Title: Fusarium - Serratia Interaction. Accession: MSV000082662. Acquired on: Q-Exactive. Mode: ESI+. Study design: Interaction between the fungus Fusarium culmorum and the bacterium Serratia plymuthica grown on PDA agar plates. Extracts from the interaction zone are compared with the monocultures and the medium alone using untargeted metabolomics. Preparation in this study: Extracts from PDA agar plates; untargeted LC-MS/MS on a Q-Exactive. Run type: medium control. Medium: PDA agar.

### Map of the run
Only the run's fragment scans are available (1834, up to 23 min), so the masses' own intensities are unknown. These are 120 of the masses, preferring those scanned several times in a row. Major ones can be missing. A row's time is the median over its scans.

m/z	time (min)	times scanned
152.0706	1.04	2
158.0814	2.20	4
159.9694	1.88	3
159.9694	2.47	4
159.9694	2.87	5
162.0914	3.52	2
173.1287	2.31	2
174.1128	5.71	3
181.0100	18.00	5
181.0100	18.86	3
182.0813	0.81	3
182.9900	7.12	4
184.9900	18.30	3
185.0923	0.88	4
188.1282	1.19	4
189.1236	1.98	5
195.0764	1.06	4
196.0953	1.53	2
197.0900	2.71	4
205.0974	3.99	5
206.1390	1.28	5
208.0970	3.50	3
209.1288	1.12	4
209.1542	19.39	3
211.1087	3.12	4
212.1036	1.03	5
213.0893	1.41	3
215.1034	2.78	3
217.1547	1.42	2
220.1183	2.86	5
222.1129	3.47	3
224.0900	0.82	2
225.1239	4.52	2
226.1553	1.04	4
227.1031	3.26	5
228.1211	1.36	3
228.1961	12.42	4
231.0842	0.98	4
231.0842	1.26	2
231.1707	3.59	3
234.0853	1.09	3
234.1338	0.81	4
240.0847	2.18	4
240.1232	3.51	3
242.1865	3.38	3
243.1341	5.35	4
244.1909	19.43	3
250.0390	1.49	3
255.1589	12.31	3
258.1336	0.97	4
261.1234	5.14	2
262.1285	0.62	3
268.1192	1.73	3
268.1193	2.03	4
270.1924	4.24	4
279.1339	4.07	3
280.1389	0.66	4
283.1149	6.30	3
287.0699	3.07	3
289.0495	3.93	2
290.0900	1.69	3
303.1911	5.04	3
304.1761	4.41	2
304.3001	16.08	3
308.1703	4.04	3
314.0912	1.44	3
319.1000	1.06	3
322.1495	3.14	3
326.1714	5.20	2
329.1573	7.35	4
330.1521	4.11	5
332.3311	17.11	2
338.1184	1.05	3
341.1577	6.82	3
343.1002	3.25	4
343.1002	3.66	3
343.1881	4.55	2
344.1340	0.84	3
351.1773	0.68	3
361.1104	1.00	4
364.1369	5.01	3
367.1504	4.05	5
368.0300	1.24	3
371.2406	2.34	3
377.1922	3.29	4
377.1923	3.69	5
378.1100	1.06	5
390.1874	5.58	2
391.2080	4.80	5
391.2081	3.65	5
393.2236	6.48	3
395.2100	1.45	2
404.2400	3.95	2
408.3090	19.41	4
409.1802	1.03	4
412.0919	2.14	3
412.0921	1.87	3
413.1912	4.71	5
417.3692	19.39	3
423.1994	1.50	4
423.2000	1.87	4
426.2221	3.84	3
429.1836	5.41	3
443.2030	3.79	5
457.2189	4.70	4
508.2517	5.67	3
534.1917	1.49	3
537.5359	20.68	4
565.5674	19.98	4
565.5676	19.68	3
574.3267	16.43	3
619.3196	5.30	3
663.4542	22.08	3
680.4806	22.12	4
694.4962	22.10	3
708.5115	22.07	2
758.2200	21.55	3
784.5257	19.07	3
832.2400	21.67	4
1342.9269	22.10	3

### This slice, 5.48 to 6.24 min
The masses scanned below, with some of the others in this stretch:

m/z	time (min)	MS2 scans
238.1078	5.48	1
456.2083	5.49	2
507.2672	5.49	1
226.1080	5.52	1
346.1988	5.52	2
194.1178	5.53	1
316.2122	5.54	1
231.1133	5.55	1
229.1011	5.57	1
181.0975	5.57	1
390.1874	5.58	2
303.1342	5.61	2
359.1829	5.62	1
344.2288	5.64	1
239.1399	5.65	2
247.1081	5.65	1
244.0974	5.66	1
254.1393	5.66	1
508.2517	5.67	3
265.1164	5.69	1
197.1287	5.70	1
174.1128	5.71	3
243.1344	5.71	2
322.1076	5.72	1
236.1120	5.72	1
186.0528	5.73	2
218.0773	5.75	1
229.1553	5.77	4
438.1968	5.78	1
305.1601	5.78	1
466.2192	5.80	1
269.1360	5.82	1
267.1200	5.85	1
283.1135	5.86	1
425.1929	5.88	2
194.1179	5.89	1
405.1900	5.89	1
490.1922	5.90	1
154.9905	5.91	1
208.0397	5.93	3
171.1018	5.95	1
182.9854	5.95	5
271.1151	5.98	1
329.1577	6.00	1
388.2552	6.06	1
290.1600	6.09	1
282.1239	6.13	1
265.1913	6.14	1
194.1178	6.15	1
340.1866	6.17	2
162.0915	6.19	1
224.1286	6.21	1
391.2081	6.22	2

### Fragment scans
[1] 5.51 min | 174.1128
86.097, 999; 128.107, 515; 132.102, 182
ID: [M+H]+ of C8H15NO3; a weak lead is N-acetyl-l-leucine, CC(=O)NC(CC(C)C)C(=O)O or something close to it. (p = 0.63). Class: Carboxylic acids and derivatives.
Peak assignments:
132.102 = C6H14NO2+ loss of C2H2O
128.107 = C7H14NO+ loss of CH2O2
86.097 = C5H12N+ loss of C3H4O3

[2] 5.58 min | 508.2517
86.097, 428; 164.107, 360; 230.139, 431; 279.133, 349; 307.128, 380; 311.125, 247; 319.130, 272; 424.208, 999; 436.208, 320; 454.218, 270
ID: Mass differences fit 3 H2O to 454.218. Low-mass fragments fit 164.107 C10H14NO+, 86.097 C5H12N+. Commonly read as 86.097 (leucine or isoleucine immonium), though other structures fit. No confident formula. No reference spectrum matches.

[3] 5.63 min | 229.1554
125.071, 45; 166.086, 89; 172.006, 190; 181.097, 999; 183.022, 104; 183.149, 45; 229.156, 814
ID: Likely formula C11H20N2O3 ([M+H]+, ion C11H21N2O3+). (p = 0.89). Class: Carboxylic acids and derivatives.
Peak assignments:
229.156 = C11H21N2O3+ (precursor)
183.149 = C10H19N2O+ loss of CH2O2
181.097 = C9H13N2O2+
166.086 = C9H12NO2+
125.071 = C6H9N2O+ loss of C5H12O2

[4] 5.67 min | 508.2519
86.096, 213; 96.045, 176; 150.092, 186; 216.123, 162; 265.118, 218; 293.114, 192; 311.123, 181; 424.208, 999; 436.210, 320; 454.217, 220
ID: Low-mass fragments fit 150.092 C9H12NO+, 96.045 C5H6NO+, 86.096 C5H12N+. Commonly read as 86.096 (leucine or isoleucine immonium), though other structures fit. No confident formula. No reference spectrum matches.

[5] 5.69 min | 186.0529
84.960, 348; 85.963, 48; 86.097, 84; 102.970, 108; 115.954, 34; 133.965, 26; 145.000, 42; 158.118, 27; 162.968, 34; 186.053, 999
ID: Tentative composition C9H9NNaO2+. This ion alone may not settle the call.

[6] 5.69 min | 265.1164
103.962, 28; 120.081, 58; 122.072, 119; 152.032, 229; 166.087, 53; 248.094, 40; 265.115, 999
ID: Ion formula C11H18N2NaO4+; adduct and structure open. A better scan would help confirm this. (p = 0.91).
Peak assignments:
265.115 = C11H18N2NaO4+ (precursor)
166.087 = C9H12NO2+ loss of C2H6NNaO2
152.032 = C5H7NNaO3+ loss of C6H11NO
120.081 = C8H10N+ loss of C3H8NNaO4

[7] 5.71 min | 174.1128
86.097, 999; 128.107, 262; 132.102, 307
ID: [M+H]+ of C8H15NO3; a weak lead is N-acetyl-l-leucine, CC(=O)NC(CC(C)C)C(=O)O or something close to it. (p = 0.63). Class: Carboxylic acids and derivatives.
Peak assignments:
132.102 = C6H14NO2+ loss of C2H2O
128.107 = C7H14NO+ loss of CH2O2
86.097 = C5H12N+ loss of C3H4O3

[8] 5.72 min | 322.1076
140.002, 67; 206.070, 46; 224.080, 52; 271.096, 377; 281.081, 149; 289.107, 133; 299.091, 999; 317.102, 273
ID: Likely metal adduct ion. (p = 0.56)

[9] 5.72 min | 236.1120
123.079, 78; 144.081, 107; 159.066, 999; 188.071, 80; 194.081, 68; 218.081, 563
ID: Likely triacetin, CC(=O)OCC(COC(C)=O)OC(C)=O (C9H14O6, [M+NH4]+). A better scan would help confirm this. (p = 0.82).
Peak assignments:
159.066 = C7H11O4+ loss of C2H7NO2
Structure candidates for C9H14O6 [M+NH4]+, most likely first:
triacetin, CC(=O)OCC(COC(C)=O)OC(C)=O (82%)
none of these (18%)

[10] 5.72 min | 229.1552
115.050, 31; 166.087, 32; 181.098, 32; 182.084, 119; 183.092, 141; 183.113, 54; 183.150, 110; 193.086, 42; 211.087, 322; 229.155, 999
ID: Ion formula C11H21N2O3+; adduct and structure open. A better scan would help confirm this.

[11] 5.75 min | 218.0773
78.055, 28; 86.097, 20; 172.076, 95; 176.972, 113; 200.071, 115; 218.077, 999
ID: This mass peaks at the same time as that of scan 1, and the two masses fit one molecule, C8H15NO3, as [M+H]+ there and [M+2Na-H]+ here. Without that clue: Low-mass fragments fit 78.055 C2H8NO2+. No confident formula. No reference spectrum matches.

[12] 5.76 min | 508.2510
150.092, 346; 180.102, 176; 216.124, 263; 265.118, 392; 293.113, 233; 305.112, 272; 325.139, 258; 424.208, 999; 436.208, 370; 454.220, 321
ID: Mass differences fit 3 H2O to 454.220. Low-mass fragments fit 150.092 C9H12NO+. No confident formula. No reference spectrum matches.

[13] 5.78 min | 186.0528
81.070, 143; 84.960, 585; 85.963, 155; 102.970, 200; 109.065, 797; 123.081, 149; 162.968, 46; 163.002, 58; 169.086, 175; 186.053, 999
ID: Tentative composition C9H9NNaO2+. This ion alone may not settle the call.

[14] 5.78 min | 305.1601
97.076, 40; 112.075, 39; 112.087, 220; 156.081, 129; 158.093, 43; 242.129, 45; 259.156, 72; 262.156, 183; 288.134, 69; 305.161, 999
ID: Mass differences fit NH3 to 288.134. Tentative formulas, best first: C15H21N4O3+, score 0.88. The first would be C15H20N4O3 as [M+H]+. Under C15H21N4O3+: assigned ions: 288.134 C15H18N3O3+, 262.156 C14H20N3O2+, 259.156 C14H19N4O+, 242.129 C14H16N3O+, 158.093 C6H12N3O2+, 156.081 C11H10N+, 112.087 C5H10N3+, 112.075 C6H10NO+, 97.076 C5H9N2+. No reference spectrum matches.

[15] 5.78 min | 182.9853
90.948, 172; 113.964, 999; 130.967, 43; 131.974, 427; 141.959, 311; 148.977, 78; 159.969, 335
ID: Likely inorganic or metal-containing ion. (p = 0.80)

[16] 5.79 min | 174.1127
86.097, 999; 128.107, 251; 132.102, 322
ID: [M+H]+ of C8H15NO3; a weak lead is N-acetyl-l-leucine, CC(=O)NC(CC(C)C)C(=O)O or something close to it. (p = 0.63). Class: Carboxylic acids and derivatives.
Peak assignments:
132.102 = C6H14NO2+ loss of C2H2O
128.107 = C7H14NO+ loss of CH2O2
86.097 = C5H12N+ loss of C3H4O3

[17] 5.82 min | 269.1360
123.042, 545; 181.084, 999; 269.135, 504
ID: Tentative composition C12H22NaO5+. (p = 0.67).
Peak assignments:
269.135 = C12H22NaO5+ (precursor)
181.084 = C8H14NaO3+ loss of C4H8O2
123.042 = C5H8NaO2+ loss of C7H14O3

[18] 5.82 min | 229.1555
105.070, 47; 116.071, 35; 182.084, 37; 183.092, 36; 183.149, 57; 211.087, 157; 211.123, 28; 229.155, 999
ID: Tentative composition C11H21N2O3+. A better scan would help confirm this.

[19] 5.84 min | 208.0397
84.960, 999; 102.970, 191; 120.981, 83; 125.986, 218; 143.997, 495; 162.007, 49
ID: Probably not a sample metabolite as such: calcium adduct ion, CaC7H10N3O2+. (p = 0.80)

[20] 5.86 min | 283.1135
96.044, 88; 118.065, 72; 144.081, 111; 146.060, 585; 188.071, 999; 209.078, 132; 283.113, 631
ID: No confident formula. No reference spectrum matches.

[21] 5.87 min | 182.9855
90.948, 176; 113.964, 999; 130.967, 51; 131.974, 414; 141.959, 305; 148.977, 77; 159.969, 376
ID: Likely inorganic or metal-containing ion. (p = 0.80)

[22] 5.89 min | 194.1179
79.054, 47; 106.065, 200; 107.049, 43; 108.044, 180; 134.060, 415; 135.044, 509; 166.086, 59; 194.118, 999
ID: Ion formula C11H16NO2+; adduct and structure open. (p = 1.00).
Peak assignments:
194.118 = C11H16NO2+ (precursor)
166.086 = C9H12NO2+ loss of C2H4
135.044 = C8H7O2+ loss of C3H9N
134.060 = C8H8NO+ loss of C3H8O
108.044 = C6H6NO+ loss of C5H10O
107.049 = C7H7O+ loss of C4H9NO
106.065 = C7H8N+ loss of C4H8O2
79.054 = C6H7+ loss of C5H9NO2

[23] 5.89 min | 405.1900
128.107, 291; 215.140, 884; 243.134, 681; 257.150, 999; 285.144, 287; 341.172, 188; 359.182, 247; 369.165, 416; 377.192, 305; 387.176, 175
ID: Low-mass fragments fit 128.107 C7H14NO+. No confident formula. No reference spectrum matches.

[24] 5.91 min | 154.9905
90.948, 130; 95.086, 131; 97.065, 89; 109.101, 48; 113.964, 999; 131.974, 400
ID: Probably not a sample metabolite as such: iron adduct ion, FeC4H7N2O+. (p = 0.92)

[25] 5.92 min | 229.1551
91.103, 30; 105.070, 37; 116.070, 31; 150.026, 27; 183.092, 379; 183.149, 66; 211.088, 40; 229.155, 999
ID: Ion formula C11H21N2O3+; adduct and structure open. A better scan would help confirm this.

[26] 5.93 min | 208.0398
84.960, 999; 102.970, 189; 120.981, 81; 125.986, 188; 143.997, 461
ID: Probably not a sample metabolite as such: calcium adduct ion, CaC7H10N3O2+. (p = 0.80)

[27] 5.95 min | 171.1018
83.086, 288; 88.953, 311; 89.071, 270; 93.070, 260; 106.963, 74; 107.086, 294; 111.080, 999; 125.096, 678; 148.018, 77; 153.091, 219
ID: Likely formula C9H14O3 ([M+H]+, ion C9H15O3+). (p = 0.87).
Peak assignments:
153.091 = C9H13O2+ loss of H2O
125.096 = C8H13O+ loss of CH2O2
111.080 = C7H11O+ loss of C2H4O2
107.086 = C8H11+ loss of CH2O2 + H2O
93.070 = C7H9+ loss of C2H6O3
83.086 = C6H11+ loss of C3H4O3

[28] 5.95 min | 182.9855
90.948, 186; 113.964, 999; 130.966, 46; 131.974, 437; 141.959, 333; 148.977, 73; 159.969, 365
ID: Likely inorganic or metal-containing ion. (p = 0.80)

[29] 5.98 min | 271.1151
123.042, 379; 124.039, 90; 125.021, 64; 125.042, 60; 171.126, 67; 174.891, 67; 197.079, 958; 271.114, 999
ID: Tentative composition C11H20NaO6+. (p = 0.52).
Peak assignments:
271.114 = C11H20NaO6+ (precursor)
197.079 = C8H14NaO4+ loss of C3H6O2
125.021 = C4H6NaO3+ loss of C7H14O3
123.042 = C5H8NaO2+ loss of C6H12O4

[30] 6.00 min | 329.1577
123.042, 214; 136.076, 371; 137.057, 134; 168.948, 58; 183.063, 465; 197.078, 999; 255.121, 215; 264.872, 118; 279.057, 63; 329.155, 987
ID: Tentative composition C14H26NaO7+. A better scan would help confirm this. (p = 0.70).
Peak assignments:
329.155 = C14H26NaO7+ (precursor)
255.121 = C11H20NaO5+ loss of C3H6O2
197.078 = C8H14NaO4+ loss of C6H12O3
183.063 = C7H12NaO4+ loss of C7H14O3
137.057 = C6H10NaO2+ loss of C8H16O5
123.042 = C5H8NaO2+

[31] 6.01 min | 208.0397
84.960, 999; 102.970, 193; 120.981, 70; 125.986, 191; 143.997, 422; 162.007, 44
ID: Probably not a sample metabolite as such: calcium adduct ion, CaC7H10N3O2+. (p = 0.80)

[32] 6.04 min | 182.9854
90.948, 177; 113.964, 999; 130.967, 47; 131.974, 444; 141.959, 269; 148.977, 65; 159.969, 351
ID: Likely inorganic or metal-containing ion. (p = 0.80)

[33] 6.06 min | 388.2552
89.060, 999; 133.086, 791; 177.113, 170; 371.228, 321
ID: Best structure, with high confidence: Octaethylene glycol, OCCOCCOCCOCCOCCOCCOCCOCCO (C16H34O9, [M+NH4]+). (p = 0.91). Class: Organooxygen compounds.
Peak assignments:
371.228 = C16H35O9+ loss of NH3
177.113 = C8H17O4+
133.086 = C6H13O3+
89.060 = C4H9O2+
Structure candidates for C16H34O9 [M+NH4]+, most likely first:
Octaethylene glycol, OCCOCCOCCOCCOCCOCCOCCOCCO (91%)
none of these (9%)

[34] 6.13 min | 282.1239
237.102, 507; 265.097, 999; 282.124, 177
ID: Likely formula C16H15N3O2 ([M+H]+, ion C16H16N3O2+). (p = 0.79).
Peak assignments:
282.124 = C16H16N3O2+ (precursor)
265.097 = C16H13N2O2+ loss of NH3
237.102 = C15H13N2O+ loss of CH3NO
Structure candidates for C16H15N3O2 [M+H]+, most likely first:
O=C1NC(=Cc2c[nH]c3ccccc23)C(=O)N2CCCC12 (27%)
none of these (73%)

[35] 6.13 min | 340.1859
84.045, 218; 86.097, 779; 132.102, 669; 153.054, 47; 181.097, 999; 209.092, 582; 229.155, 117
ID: Low-mass fragments fit 132.102 C6H14NO2+, 86.097 C5H12N+, 84.045 C4H6NO+. Commonly read as 86.097 (leucine or isoleucine immonium), 84.045 (glutamate or glutamine fragment), though other structures fit. Tentative formulas, best first: C16H26N3O5+, score 0.23. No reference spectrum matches.

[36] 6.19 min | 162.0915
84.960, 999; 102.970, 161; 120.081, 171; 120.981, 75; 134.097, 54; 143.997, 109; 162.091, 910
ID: Tentative composition C10H12NO+. Some main peaks are unassigned, so the spectrum may be mixed.

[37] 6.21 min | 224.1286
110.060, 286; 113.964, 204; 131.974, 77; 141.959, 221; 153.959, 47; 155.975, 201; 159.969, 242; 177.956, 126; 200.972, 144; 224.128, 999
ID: Ion formula C12H18NO3+; adduct and structure open. A better scan would help confirm this.

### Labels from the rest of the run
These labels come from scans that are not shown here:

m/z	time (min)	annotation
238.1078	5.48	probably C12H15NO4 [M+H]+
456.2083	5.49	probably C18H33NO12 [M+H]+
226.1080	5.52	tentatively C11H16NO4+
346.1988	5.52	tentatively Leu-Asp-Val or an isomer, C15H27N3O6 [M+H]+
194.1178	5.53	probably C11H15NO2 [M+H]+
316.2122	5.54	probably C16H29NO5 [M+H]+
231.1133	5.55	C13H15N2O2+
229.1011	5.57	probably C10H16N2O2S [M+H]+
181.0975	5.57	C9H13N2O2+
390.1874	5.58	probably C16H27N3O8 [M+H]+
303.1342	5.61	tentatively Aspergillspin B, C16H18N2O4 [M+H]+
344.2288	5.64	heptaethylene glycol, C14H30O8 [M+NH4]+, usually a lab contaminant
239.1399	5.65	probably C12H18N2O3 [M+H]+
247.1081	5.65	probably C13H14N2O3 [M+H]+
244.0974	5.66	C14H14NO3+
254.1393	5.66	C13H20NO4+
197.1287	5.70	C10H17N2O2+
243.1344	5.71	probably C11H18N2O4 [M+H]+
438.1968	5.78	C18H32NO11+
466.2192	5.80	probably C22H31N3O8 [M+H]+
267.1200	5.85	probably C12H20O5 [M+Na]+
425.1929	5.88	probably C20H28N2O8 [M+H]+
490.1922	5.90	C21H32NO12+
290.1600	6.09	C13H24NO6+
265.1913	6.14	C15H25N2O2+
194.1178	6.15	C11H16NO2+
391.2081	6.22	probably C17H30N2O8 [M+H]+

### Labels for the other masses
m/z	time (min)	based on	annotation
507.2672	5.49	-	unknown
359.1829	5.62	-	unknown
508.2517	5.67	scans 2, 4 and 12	unknown
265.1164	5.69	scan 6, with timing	probably [M+Na]+ of the molecule that gives 243.1344 (C11H18N2O4)
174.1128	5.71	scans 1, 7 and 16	tentatively N-acetyl-l-leucine or an isomer, C8H15NO3 [M+H]+
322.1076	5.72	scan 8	probably a metal adduct ion
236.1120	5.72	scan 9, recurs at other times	likely triacetin, C9H14O6 [M+NH4]+ (perhaps background, or a peak's tail)
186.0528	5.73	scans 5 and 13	tentatively C9H9NNaO2+
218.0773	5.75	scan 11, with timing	probably [M+2Na-H]+ of the molecule that gives 174.1128 (tentatively N-acetyl-l-leucine or an isomer)
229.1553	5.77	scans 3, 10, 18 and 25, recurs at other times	probably C11H20N2O3 [M+H]+ (perhaps background, or a peak's tail)
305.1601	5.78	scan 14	unknown
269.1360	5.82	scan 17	tentatively C12H22NaO5+
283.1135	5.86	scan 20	unknown
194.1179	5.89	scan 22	C11H16NO2+
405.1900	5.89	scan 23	unknown
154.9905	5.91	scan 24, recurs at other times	probably an iron adduct ion (perhaps background, or a peak's tail)
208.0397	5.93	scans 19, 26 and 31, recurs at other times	probably a calcium adduct ion (perhaps background, or a peak's tail)
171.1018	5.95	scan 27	probably C9H14O3 [M+H]+
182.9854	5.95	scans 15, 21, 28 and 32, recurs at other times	probably an inorganic or metal-containing ion (perhaps background, or a peak's tail)
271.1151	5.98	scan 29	tentatively C11H20NaO6+
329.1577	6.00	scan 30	tentatively C14H26NaO7+
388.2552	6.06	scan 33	Octaethylene glycol, C16H34O9 [M+NH4]+, usually a lab contaminant
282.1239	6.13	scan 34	probably C16H15N3O2 [M+H]+
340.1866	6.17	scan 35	unknown
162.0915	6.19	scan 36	tentatively C10H12NO+ (the spectrum may be mixed)
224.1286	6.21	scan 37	probably C12H18NO3+

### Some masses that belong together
- At 5.71 min, 2 masses probably come from one molecule, tentatively N-acetyl-l-leucine or an isomer (C8H15NO3): 174.1128 [M+H]+ and 218.0773 [M+2Na-H]+.
- At 5.71 min, 2 masses probably come from one molecule, C11H18N2O4: 243.1344 [M+H]+ and 265.1164 [M+Na]+.